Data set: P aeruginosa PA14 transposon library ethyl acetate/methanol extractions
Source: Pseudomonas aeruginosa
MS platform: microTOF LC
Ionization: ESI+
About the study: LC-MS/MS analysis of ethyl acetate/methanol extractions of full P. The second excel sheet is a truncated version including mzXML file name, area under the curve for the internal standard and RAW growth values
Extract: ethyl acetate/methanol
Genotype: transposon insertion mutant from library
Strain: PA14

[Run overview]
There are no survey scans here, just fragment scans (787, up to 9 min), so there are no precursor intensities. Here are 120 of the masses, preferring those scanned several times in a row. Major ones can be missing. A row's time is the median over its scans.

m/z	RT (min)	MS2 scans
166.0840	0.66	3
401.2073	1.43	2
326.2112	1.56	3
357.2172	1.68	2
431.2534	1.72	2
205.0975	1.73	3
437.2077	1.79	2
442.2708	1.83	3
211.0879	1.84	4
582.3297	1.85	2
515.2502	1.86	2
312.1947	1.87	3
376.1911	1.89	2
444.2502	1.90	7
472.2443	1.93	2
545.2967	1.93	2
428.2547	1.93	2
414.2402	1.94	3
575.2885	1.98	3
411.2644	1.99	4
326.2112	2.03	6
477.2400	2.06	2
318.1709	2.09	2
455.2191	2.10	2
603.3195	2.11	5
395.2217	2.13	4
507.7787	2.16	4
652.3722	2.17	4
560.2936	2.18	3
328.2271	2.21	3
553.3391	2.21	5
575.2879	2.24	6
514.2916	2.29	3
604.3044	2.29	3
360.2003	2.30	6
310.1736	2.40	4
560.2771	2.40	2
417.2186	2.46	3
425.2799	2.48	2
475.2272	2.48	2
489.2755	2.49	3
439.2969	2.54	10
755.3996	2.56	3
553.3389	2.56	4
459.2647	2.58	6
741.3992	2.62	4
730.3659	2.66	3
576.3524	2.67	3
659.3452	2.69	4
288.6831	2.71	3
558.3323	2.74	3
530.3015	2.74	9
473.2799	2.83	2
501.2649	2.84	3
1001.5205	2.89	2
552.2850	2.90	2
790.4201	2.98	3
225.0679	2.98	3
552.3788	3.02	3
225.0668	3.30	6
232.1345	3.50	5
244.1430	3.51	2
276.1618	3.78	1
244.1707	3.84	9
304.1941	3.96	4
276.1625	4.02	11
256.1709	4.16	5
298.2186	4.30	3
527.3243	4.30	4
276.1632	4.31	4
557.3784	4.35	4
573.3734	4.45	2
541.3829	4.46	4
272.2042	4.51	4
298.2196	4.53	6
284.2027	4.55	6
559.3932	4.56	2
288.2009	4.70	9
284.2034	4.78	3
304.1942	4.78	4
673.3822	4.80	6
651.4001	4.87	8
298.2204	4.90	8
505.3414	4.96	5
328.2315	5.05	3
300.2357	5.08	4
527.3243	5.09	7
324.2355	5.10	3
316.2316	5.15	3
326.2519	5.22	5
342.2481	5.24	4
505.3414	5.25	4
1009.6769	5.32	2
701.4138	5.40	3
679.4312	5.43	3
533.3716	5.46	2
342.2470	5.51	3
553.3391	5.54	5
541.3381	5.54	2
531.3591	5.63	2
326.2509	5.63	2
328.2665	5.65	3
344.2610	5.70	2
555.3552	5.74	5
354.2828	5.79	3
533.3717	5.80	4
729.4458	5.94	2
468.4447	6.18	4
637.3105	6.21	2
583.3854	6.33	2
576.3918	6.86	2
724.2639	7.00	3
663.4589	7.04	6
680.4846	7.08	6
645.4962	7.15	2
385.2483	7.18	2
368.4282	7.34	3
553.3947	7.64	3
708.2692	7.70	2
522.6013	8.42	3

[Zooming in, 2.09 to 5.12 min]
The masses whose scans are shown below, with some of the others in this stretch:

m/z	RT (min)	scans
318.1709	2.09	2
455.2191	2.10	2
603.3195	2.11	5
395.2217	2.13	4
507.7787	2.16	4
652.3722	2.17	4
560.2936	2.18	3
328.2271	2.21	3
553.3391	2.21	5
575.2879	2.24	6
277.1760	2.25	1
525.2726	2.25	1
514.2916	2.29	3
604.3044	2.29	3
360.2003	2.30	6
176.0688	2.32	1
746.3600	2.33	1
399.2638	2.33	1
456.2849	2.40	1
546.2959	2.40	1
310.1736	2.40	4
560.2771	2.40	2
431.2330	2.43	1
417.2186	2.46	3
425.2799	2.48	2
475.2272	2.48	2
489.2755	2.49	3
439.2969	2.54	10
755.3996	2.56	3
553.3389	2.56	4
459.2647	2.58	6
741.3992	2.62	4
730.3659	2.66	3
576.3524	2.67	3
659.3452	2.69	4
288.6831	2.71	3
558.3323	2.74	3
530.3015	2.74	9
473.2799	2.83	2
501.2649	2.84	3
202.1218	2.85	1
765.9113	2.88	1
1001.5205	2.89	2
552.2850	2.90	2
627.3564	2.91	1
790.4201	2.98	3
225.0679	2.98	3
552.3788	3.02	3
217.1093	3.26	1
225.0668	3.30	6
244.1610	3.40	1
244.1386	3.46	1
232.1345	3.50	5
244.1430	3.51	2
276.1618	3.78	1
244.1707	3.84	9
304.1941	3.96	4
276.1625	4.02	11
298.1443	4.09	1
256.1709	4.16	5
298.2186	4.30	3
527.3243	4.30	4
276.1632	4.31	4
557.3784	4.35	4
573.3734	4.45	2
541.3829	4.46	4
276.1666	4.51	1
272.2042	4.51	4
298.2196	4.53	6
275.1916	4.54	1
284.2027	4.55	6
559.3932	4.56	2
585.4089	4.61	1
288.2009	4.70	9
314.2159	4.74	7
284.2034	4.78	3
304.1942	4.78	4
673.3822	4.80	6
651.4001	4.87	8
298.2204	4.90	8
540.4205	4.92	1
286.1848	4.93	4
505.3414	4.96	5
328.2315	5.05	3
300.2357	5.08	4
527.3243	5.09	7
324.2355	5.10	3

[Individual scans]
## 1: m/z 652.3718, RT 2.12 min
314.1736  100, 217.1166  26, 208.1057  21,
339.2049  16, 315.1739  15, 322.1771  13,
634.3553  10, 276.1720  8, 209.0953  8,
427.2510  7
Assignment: C30H50N7O9+; most likely C30H49N7O9 as [M+H]+. No structure assigned.
Possible structures for C30H49N7O9 [M+H]+ (probability):
CC(C)CC(NC(=O)C1CCCN1C(=O)C(N)CCC(N)=O)C(=O)N1CCCC1C(=O)N1CCCC1C(=O)NC(C(=O)O)C(C)O (in silico) (13%)
other (87%)
Annotated peaks:
209.0953: C15H13O+
634.3553: C30H48N7O8+ loss of H2O

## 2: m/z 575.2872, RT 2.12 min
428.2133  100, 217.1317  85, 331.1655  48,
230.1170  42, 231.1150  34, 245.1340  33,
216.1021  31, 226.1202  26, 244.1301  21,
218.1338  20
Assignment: Tentatively NC(=O)CCC(NC(=O)C1CCCN1C(=O)C1CCCN1C(=O)C(N)Cc1ccccc1)C(=O)NC(CO)C(=O)O or a related isomer (C27H38N6O8, [M+H]+). Class: Polypeptides. A better scan would help confirm this.
Annotated peaks:
216.1021: C13H14NO2+
230.1170: C14H16NO2+
244.1301: C10H18N3O4+

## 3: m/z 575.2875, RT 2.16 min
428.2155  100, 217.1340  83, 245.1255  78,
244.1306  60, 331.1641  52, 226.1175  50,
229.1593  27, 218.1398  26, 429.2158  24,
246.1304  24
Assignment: Tentatively NC(=O)CCC(NC(=O)C1CCCN1C(=O)C1CCCN1C(=O)C(N)Cc1ccccc1)C(=O)NC(CO)C(=O)O or a related isomer (C27H38N6O8, [M+H]+). Class: Polypeptides. A better scan would help confirm this.
Annotated peaks:
217.1340: C13H17N2O+
226.1175: C10H16N3O3+
229.1593: C16H21O+

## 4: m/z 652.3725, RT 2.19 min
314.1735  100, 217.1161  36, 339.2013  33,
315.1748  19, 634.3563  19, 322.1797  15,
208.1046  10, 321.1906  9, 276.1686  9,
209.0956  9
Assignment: C30H50N7O9+; most likely C30H49N7O9 as [M+H]+. No structure assigned. Class: Polypeptides.
Possible structures for C30H49N7O9 [M+H]+ (probability):
CC(C)CC(NC(=O)C1CCCN1C(=O)C(N)CCC(N)=O)C(=O)N1CCCC1C(=O)N1CCCC1C(=O)NC(C(=O)O)C(C)O (in silico) (13%)
other (87%)
Annotated peaks:
208.1046: C5H14N5O4+
209.0956: C15H13O+
634.3563: C30H48N7O8+ loss of H2O

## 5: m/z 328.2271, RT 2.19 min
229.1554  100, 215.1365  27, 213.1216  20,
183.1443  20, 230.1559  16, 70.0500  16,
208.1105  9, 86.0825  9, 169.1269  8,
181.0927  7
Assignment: Best ion formula, uncertain: C16H30N3O4+. A better scan would help confirm this.
Possible structures for C16H29N3O4 [M+H]+ (probability):
CCC(C)C(NC(=O)C1CCCN1C(=O)C(N)C(C)C)C(=O)O (10%)
Diprotin B, CC(C)CC(NC(=O)C1CCCN1C(=O)C(N)C(C)C)C(=O)O (10%)
Ile-Pro-Val, CCC(C)C(N)C(=O)N1CCCC1C(=O)NC(C(=O)O)C(C)C (8%)
other (72%)
Annotated peaks:
213.1216: C10H17N2O3+
215.1365: C10H19N2O3+
229.1554: C11H21N2O3+ loss of C5H9NO

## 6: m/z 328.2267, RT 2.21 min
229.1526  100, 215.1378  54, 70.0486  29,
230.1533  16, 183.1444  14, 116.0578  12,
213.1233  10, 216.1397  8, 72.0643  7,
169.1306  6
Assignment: Best ion formula, uncertain: C16H30N3O4+. A better scan would help confirm this.
Possible structures for C16H29N3O4 [M+H]+ (probability):
Ile-Pro-Val, CCC(C)C(N)C(=O)N1CCCC1C(=O)NC(C(=O)O)C(C)C (14%)
CCC(C)C(NC(=O)C1CCCN1C(=O)C(N)C(C)C)C(=O)O (8%)
Diprotin B, CC(C)CC(NC(=O)C1CCCN1C(=O)C(N)C(C)C)C(=O)O (4%)
Leu-Pro-Val, CC(C)CC(N)C(=O)N1CCCC1C(=O)NC(C(=O)O)C(C)C (4%)
other (70%)
Annotated peaks:
213.1233: C10H17N2O3+
215.1378: C10H19N2O3+
229.1526: C11H21N2O3+ loss of C5H9NO

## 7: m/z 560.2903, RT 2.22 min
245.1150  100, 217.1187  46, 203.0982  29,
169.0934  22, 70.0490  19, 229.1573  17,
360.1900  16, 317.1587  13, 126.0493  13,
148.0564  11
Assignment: C24H42N5O10+; most likely C24H41N5O10 as [M+H]+. No structure assigned. Class: Polypeptides. A better scan would help confirm this.
Possible structures for C24H41N5O10 [M+H]+ (probability):
CCC(C)C(NC(=O)C(CCC(=O)O)NC(=O)C(N)C(C)O)C(=O)N1CCCC1C(=O)NC(C(=O)O)C(C)O (in silico) (11%)
CC(C)CC(NC(=O)C(CCC(=O)O)NC(=O)C(N)C(C)O)C(=O)N1CCCC1C(=O)NC(C(=O)O)C(C)O (in silico) (7%)
other (82%)
Annotated peaks:
217.1187: C9H17N2O4+

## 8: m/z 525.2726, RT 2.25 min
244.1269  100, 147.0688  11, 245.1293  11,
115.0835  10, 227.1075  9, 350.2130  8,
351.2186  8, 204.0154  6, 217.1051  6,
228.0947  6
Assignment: Best ion formula, uncertain: C23H37N6O8+. A better scan would help confirm this.

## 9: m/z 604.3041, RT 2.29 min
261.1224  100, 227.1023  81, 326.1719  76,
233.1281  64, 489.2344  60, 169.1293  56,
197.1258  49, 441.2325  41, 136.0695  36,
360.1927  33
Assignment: Likely beta-casochemotide-1, CC(C)C(NC(=O)C1CCCN1C(=O)C(N)Cc1ccc(O)cc1)C(=O)NC(CCC(=O)O)C(=O)N1CCCC1C(=O)O or a close isomer (C29H41N5O9, [M+H]+). Class: Polypeptides.
Annotated peaks:
197.1258: C5H17N4O4+
227.1023: C10H15N2O4+
233.1281: C13H17N2O2+
489.2344: C24H33N4O7+

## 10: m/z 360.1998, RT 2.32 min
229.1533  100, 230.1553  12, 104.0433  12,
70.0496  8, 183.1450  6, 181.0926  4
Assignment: Best ion formula, uncertain: C16H30N3O4S+. A better scan would help confirm this.
Possible structures for C16H29N3O4S [M+H]+ (probability):
Met-Pro-Ile, CCC(C)C(NC(=O)C1CCCN1C(=O)C(N)CCSC)C(=O)O (20%)
CSCCC(N)C(=O)N1CCC(C(=O)NC(C(=O)O)C(C)C)CC1 (7%)
Met-Pro-Leu, CSCCC(N)C(=O)N1CCCC1C(=O)NC(CC(C)C)C(=O)O (4%)
other (69%)
Annotated peaks:
229.1533: C11H21N2O3+

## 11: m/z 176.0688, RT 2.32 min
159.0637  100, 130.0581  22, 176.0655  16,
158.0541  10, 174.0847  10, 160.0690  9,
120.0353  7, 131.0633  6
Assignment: Best ion formula, uncertain: C5H10N3O4+.
Annotated peaks:
158.0541: C5H8N3O3+ loss of H2O
176.0655: C5H10N3O4+ (precursor)

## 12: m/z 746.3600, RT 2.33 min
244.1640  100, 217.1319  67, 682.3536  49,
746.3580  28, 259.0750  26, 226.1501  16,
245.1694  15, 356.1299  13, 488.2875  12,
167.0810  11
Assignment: C35H52N7O9S+; most likely C35H51N7O9S as [M+H]+. No structure assigned. A better scan would help confirm this.
Possible structures for C35H51N7O9S [M+H]+ (probability):
CS(=O)CCC(NC(=O)C1CCC(=O)N1)C(=O)N1CCCC1C(=O)NC(Cc1ccccc1)C(=O)N1CCCC1C(=O)NC(CCCCN)C(=O)O (in silico) (14%)
other (86%)
Annotated peaks:
167.0810: C8H11N2O2+
226.1501: C6H20N5O4+
244.1640: C11H22N3O3+
746.3580: C35H52N7O9S+ (precursor)

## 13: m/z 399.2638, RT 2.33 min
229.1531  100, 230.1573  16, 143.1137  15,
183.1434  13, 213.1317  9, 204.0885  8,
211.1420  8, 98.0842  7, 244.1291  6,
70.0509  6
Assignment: C19H35N4O5+; most likely C19H34N4O5 as [M+H]+. No structure assigned. A better scan would help confirm this.
Possible structures for C19H34N4O5 [M+H]+ (probability):
CCC(C)C(NC(=O)C1CCCN1C(=O)C(NC(=O)C(C)N)C(C)C)C(=O)O (16%)
other (84%)
Annotated peaks:
204.0885: C8H14NO5+
229.1531: C11H21N2O3+
244.1291: C10H18N3O4+

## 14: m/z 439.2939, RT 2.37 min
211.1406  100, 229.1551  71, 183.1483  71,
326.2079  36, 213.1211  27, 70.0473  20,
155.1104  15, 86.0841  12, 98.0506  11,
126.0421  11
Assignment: C22H39N4O5+; most likely C22H38N4O5 as [M+H]+. No structure assigned. A better scan would help confirm this.
Possible structures for C22H38N4O5 [M+H]+ (probability):
CCC(C)C(N)C(=O)N1CCCC1C(=O)NC(CC(C)C)C(=O)N1CCCC1C(=O)O (in silico) (6%)
CC(C)CC(N)C(=O)N1CCCC1C(=O)NC(CC(C)C)C(=O)N1CCCC1C(=O)O (in silico) (5%)
CCC(C)C(NC(=O)C1CCCN1C(=O)C(N)CC(C)C)C(=O)N1CCCC1C(=O)O (in silico) (3%)
other (86%)
Annotated peaks:
183.1483: C10H19N2O+
211.1406: C6H19N4O4+
229.1551: C11H21N2O3+

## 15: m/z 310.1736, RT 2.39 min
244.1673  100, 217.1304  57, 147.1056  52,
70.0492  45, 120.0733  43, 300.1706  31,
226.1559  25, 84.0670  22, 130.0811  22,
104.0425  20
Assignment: Best ion formula, uncertain: C19H21FN3+. A better scan would help confirm this. Much of the strong signal is not assigned to this ion.

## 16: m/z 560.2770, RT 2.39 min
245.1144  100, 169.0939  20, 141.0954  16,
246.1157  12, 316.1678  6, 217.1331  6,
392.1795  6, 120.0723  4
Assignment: Likely CC(N)C(=O)N1CCCC1C(=O)NC(Cc1ccccc1)C(=O)N1CCCC1C(=O)NC(CCC(=O)O)C(=O)O or a close isomer (C27H37N5O8, [M+H]+).
Annotated peaks:
217.1331: C13H17N2O+

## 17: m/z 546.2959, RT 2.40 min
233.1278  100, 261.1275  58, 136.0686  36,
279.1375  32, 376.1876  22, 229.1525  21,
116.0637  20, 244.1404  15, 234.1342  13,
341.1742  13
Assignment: Tentatively CC(N)C(=O)NC(C(=O)N1CCCC1C(=O)NC(Cc1ccc(O)cc1)C(=O)N1CCCC1C(=O)O)C(C)C or a related isomer (C27H39N5O7, [M+H]+). Class: Polypeptides. A better scan would help confirm this.
Annotated peaks:
229.1525: C11H21N2O3+
233.1278: C13H17N2O2+
244.1404: C9H18N5O3+
261.1275: C19H17O+
279.1375: C19H19O2+

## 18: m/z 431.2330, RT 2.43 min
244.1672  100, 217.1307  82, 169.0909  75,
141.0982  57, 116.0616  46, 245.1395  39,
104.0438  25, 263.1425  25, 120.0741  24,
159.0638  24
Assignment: Best ion formula, uncertain: C22H31N4O5+. A better scan would help confirm this.
Possible structures for C22H30N4O5 [M+H]+ (probability):
CC(N)C(=O)N1CCCC1C(=O)NC(Cc1ccccc1)C(=O)N1CCCC1C(=O)O (in silico) (12%)
other (88%)
Annotated peaks:
217.1307: C8H17N4O3+
263.1425: C19H19O+

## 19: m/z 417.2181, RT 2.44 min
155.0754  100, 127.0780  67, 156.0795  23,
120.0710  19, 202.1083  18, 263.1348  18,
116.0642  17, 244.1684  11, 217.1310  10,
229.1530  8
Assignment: Best ion formula, uncertain: C21H29N4O5+. A better scan would help confirm this. Much of the strong signal is not assigned to this ion.

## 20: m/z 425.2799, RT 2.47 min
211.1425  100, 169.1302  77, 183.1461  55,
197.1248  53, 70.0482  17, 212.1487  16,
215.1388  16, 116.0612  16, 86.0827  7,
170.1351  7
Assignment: C21H37N4O5+; most likely C21H36N4O5 as [M+H]+. No structure assigned. A better scan would help confirm this.
Possible structures for C21H36N4O5 [M+H]+ (probability):
CC(C)CC(N)C(=O)N1CCCC1C(=O)NC(C(=O)N1CCCC1C(=O)O)C(C)C (in silico) (12%)
CCC(C)C(N)C(=O)N1CCCC1C(=O)NC(C(=O)N1CCCC1C(=O)O)C(C)C (in silico) (4%)
other (84%)
Annotated peaks:
197.1248: C5H17N4O4+
215.1388: C10H19N2O3+

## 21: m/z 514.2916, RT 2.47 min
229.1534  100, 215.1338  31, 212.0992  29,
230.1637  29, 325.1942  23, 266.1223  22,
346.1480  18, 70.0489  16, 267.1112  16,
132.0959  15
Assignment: C23H40N5O8+; most likely C23H39N5O8 as [M+H]+. No structure assigned. A better scan would help confirm this.
Annotated peaks:
229.1534: C11H21N2O3+
346.1480: C15H24NO8+

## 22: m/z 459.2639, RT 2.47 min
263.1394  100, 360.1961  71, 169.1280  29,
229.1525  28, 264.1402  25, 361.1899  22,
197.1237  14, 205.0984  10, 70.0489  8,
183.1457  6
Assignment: C24H35N4O5+; most likely C24H34N4O5 as [M+H]+. No structure assigned. A better scan would help confirm this.
Possible structures for C24H34N4O5 [M+H]+ (probability):
CC(C)C(N)C(=O)N1CCCC1C(=O)N1CCCC1C(=O)NC(Cc1ccccc1)C(=O)O (in silico) (8%)
CC(C)C(NC(=O)C1CCCN1)C(=O)N1CCCC1C(=O)NC(Cc1ccccc1)C(=O)O (in silico) (3%)
other (89%)
Annotated peaks:
197.1237: C5H17N4O4+
205.0984: C11H13N2O2+
229.1525: C11H21N2O3+
263.1394: C14H19N2O3+

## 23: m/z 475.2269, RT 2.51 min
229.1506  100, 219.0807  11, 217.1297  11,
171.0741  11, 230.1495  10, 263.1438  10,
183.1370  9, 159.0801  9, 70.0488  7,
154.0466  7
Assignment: C20H35N4O7S+; most likely C20H34N4O7S as [M+H]+. No structure assigned. A better scan would help confirm this.
Possible structures for C20H34N4O7S [M+H]+ (probability):
CCC(C)C(NC(=O)C1CCCN1C(=O)C(CCSC)NC(=O)C(N)CC(=O)O)C(=O)O (in silico) (8%)
CSCCC(NC(=O)C(N)CC(=O)O)C(=O)N1CCCC1C(=O)NC(CC(C)C)C(=O)O (in silico) (3%)
other (89%)
Annotated peaks:
159.0801: C11H11O+
183.1370: C11H19O2+
217.1297: C8H17N4O3+
229.1506: C10H21N4S+
230.1495: C10H20N3O3+

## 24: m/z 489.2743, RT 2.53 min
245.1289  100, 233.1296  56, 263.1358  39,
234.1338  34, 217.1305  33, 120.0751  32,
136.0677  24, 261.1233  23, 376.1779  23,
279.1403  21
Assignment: Tentatively CC(C)CC(N)C(=O)N1CCCC1C(=O)NC(Cc1ccc(O)cc1)C(=O)N1CCCC1C(=O)O or a related isomer (C25H36N4O6, [M+H]+). Class: Polypeptides. A better scan would help confirm this.
Possible structures for C25H36N4O6 [M+H]+ (probability):
CC(C)CC(N)C(=O)N1CCCC1C(=O)NC(Cc1ccc(O)cc1)C(=O)N1CCCC1C(=O)O (27%)
CCC(C)C(N)C(=O)N1CCCC1C(=O)NC(Cc1ccc(O)cc1)C(=O)N1CCCC1C(=O)O (in silico) (4%)
other (69%)
Annotated peaks:
120.0751: C3H10N3O2+
217.1305: C8H17N4O3+
233.1296: C13H17N2O2+
234.1338: C10H20NO5+
245.1289: C14H17N2O2+
261.1233: C14H17N2O3+
279.1403: C19H19O2+

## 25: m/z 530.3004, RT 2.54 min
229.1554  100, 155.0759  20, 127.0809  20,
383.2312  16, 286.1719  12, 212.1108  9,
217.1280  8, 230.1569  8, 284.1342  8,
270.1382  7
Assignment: Tentatively CCC(C)C(NC(=O)C1CCCN1C(=O)CNC(=O)C1CCCN1C(=O)C(N)Cc1ccccc1)C(=O)O or a related isomer (C27H39N5O6, [M+H]+). Class: Polypeptides. A better scan would help confirm this.
Possible structures for C27H39N5O6 [M+H]+ (probability):
CCC(C)C(NC(=O)C1CCCN1C(=O)CNC(=O)C1CCCN1C(=O)C(N)Cc1ccccc1)C(=O)O (29%)
CC(C)CC(NC(=O)C1CCCN1C(=O)CNC(=O)C1CCCN1C(=O)C(N)Cc1ccccc1)C(=O)O (in silico) (7%)
CCC(C)C(NC(=O)C1CCCN1C(=O)C(Cc1ccccc1)NC(=O)C1CCCN1C(=O)CN)C(=O)O (3%)
other (61%)
Annotated peaks:
217.1280: C8H17N4O3+
229.1554: C11H21N2O3+
270.1382: C7H20N5O6+
284.1342: C11H18N5O4+
286.1719: C8H24N5O6+

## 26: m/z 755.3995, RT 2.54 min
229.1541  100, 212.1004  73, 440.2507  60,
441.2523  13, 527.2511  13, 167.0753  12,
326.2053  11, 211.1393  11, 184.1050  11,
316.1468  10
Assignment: C33H55N8O12+; most likely C33H54N8O12 as [M+H]+. No structure assigned.

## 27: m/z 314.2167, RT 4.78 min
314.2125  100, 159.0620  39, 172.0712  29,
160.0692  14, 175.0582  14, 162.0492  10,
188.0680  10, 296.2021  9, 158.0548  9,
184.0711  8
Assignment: C20H28NO2+; most likely C20H27NO2 as [M+H]+. No structure assigned.

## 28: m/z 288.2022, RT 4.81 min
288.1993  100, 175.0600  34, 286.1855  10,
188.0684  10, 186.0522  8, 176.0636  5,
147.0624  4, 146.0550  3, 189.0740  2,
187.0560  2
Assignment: Reads as calcium adduct ion (CaC17H30N+).

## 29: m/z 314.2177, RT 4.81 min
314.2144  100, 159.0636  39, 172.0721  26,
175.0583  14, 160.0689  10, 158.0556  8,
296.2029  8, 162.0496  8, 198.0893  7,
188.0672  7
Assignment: Reads as calcium adduct ion (CaC17H33NNa+).

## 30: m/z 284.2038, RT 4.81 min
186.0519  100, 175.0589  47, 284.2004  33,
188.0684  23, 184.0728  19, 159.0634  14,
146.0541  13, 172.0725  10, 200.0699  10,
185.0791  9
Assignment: Reads as calcium adduct ion (CaC13H30N3O+).

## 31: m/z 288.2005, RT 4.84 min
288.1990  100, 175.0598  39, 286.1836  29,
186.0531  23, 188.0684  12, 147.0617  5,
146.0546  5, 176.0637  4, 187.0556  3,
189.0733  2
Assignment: Reads as calcium adduct ion (CaC17H30N+).

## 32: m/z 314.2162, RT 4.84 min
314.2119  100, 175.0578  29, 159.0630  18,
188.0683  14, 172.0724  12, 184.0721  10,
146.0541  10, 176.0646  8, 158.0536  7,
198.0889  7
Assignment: Reads as metal adduct ion. A better scan would help confirm this.

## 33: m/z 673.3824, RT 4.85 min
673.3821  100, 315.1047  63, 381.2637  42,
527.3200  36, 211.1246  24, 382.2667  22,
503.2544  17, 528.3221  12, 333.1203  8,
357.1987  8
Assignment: Tentatively Rha-Rha-C10-C10, CCCCCCCC(CC(=O)O)OC(=O)CC(CCCCCCC)OC1OC(C)C(O)C(O)C1OC1OC(C)C(O)C(O)C1O or a related isomer (C32H58O13, [M+Na]+). Class: Fatty Acyls.
Annotated peaks:
333.1203: C14H21O9+
503.2544: C24H39O11+
527.3200: C26H48NaO9+
673.3821: C32H58NaO13+ (precursor)

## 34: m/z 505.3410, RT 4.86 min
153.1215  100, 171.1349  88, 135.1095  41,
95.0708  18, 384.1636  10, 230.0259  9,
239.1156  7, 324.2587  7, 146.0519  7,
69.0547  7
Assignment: Best ion formula, uncertain: C26H49O9+. A better scan would help confirm this. Much of the strong signal is not assigned to this ion.

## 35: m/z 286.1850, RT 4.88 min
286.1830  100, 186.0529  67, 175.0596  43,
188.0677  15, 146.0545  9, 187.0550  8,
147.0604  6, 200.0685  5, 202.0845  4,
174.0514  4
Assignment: Reads as calcium adduct ion (CaC15H29NNa+).

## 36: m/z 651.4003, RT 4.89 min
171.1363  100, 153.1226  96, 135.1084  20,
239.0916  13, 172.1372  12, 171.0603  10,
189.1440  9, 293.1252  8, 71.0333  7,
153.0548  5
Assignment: Elutes with scan 33, and the two masses fit one molecule, C32H58O13, as [M+Na]+ there and [M+H]+ here. The ion is then C32H59O13+.

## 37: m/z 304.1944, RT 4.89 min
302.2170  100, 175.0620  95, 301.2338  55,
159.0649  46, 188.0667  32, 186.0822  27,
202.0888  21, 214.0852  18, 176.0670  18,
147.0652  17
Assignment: Best ion formula, uncertain: C18H26NO3+. A better scan would help confirm this. Much of the strong signal is not assigned to this ion.

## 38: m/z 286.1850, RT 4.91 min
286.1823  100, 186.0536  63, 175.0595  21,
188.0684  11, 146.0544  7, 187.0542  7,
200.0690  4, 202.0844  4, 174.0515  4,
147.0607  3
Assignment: Reads as calcium adduct ion (CaC17H28N+).

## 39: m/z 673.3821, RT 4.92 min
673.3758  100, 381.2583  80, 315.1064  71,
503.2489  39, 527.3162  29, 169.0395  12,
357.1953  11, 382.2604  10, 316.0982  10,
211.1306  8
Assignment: Tentatively Rha-Rha-C10-C10, CCCCCCCC(CC(=O)O)OC(=O)CC(CCCCCCC)OC1OC(C)C(O)C(O)C1OC1OC(C)C(O)C(O)C1O or a related isomer (C32H58O13, [M+Na]+). Class: Fatty Acyls.
Annotated peaks:
381.2583: C20H38NaO5+
527.3162: C26H48NaO9+
673.3758: C32H58NaO13+ (precursor)

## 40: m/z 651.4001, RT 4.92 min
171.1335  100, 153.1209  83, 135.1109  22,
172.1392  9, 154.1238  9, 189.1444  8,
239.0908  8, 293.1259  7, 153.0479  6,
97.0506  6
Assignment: Comes out with scan 33, and together they fit one molecule, C32H58O13, as [M+Na]+ there and [M+H]+ here. That would make the ion C32H59O13+.

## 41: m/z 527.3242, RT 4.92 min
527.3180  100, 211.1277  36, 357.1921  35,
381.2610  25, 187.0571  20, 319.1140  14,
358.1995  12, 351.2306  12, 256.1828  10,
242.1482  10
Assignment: Composition C26H48NaO9+; not identified further. Class: Fatty Acyls. A better scan would help confirm this.
Annotated peaks:
187.0571: C6H12NaO5+
381.2610: C20H38NaO5+
527.3180: C26H48NaO9+ (precursor)

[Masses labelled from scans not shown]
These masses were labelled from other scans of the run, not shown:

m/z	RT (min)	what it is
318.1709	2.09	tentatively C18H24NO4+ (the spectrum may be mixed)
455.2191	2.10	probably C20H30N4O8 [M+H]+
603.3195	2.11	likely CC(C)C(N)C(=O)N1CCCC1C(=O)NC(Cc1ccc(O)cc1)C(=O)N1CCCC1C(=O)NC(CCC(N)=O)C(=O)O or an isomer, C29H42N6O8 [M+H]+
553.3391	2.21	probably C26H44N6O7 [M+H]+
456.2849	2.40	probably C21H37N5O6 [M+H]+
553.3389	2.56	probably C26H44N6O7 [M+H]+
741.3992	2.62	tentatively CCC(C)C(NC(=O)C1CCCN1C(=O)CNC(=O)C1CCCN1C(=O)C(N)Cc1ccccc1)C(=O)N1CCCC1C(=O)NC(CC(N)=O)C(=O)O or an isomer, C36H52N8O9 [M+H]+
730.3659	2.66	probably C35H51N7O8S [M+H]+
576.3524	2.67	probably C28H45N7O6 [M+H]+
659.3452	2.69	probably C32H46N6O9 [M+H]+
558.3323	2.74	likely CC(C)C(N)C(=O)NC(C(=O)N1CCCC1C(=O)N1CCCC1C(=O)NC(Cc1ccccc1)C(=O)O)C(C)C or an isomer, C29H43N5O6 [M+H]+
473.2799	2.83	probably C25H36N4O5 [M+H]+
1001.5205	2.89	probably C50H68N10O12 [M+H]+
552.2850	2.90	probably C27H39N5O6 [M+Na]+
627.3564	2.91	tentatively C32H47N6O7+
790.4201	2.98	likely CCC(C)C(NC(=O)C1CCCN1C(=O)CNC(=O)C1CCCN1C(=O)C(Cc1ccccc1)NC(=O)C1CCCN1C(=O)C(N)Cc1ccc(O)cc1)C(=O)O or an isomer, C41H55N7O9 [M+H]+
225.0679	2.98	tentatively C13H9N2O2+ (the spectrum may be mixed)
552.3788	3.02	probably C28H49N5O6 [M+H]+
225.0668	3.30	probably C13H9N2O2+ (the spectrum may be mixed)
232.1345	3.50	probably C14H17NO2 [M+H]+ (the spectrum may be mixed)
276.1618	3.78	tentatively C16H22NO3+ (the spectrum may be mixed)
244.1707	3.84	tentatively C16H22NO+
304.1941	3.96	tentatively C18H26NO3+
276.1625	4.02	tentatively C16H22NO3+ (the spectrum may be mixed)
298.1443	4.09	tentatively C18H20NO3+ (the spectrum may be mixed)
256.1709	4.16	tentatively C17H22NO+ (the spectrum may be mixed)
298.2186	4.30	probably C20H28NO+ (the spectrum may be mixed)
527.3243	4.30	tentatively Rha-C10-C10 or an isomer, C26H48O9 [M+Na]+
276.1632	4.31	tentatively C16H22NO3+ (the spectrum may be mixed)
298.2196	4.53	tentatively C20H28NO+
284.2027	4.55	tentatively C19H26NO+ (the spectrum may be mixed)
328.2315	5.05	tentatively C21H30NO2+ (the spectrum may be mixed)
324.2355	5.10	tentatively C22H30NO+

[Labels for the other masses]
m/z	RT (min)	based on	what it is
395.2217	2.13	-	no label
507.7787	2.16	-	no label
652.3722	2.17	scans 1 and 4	probably C30H49N7O9 [M+H]+
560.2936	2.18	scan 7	probably C24H41N5O10 [M+H]+
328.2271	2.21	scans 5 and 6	tentatively C16H30N3O4+
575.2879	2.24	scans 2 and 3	tentatively NC(=O)CCC(NC(=O)C1CCCN1C(=O)C1CCCN1C(=O)C(N)Cc1ccccc1)C(=O)NC(CO)C(=O)O or an isomer, C27H38N6O8 [M+H]+
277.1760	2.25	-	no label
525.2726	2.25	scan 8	tentatively C23H37N6O8+
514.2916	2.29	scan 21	probably C23H39N5O8 [M+H]+
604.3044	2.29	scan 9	likely beta-casochemotide-1 or an isomer, C29H41N5O9 [M+H]+
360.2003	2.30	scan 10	tentatively C16H30N3O4S+
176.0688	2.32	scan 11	tentatively C5H10N3O4+
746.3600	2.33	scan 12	probably C35H51N7O9S [M+H]+
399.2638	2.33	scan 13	probably C19H34N4O5 [M+H]+
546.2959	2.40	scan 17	tentatively CC(N)C(=O)NC(C(=O)N1CCCC1C(=O)NC(Cc1ccc(O)cc1)C(=O)N1CCCC1C(=O)O)C(C)C or an isomer, C27H39N5O7 [M+H]+
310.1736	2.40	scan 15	tentatively C19H21FN3+ (the spectrum may be mixed)
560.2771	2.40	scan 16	likely CC(N)C(=O)N1CCCC1C(=O)NC(Cc1ccccc1)C(=O)N1CCCC1C(=O)NC(CCC(=O)O)C(=O)O or an isomer, C27H37N5O8 [M+H]+
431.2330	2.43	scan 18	tentatively C22H31N4O5+
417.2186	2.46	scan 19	tentatively C21H29N4O5+ (the spectrum may be mixed)
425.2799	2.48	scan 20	probably C21H36N4O5 [M+H]+
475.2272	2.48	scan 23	probably C20H34N4O7S [M+H]+
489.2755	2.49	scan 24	tentatively CC(C)CC(N)C(=O)N1CCCC1C(=O)NC(Cc1ccc(O)cc1)C(=O)N1CCCC1C(=O)O or an isomer, C25H36N4O6 [M+H]+
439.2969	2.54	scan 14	probably C22H38N4O5 [M+H]+
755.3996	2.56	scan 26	probably C33H54N8O12 [M+H]+
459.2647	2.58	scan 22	probably C24H34N4O5 [M+H]+
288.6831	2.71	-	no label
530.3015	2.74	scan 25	tentatively CCC(C)C(NC(=O)C1CCCN1C(=O)CNC(=O)C1CCCN1C(=O)C(N)Cc1ccccc1)C(=O)O or an isomer, C27H39N5O6 [M+H]+
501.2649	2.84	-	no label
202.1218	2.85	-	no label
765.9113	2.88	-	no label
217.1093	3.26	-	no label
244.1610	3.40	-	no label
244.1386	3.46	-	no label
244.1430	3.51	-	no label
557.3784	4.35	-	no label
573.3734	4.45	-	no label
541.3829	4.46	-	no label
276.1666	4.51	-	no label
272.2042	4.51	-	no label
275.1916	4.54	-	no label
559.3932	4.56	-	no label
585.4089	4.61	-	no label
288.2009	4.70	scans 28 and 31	probably a calcium adduct ion
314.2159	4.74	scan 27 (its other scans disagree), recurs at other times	probably C20H27NO2 [M+H]+ (perhaps background, or a peak's tail)
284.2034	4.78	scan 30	probably a calcium adduct ion
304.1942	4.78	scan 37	tentatively C18H26NO3+ (the spectrum may be mixed)
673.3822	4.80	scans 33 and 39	tentatively Rha-Rha-C10-C10 or an isomer, C32H58O13 [M+Na]+
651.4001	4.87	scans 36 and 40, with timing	probably [M+H]+ of the molecule that gives 673.3822 (tentatively Rha-Rha-C10-C10 or an isomer)
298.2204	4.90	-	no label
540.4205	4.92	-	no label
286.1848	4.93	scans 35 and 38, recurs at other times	probably a calcium adduct ion (perhaps background, or a peak's tail)
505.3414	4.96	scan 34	tentatively C26H49O9+ (the spectrum may be mixed)
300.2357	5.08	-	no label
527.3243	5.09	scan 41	probably C26H48NaO9+

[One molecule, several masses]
- At 4.80 min, 2 masses probably come from one molecule, tentatively Rha-Rha-C10-C10 or an isomer (C32H58O13): 673.3822 [M+Na]+ and 651.4001 [M+H]+.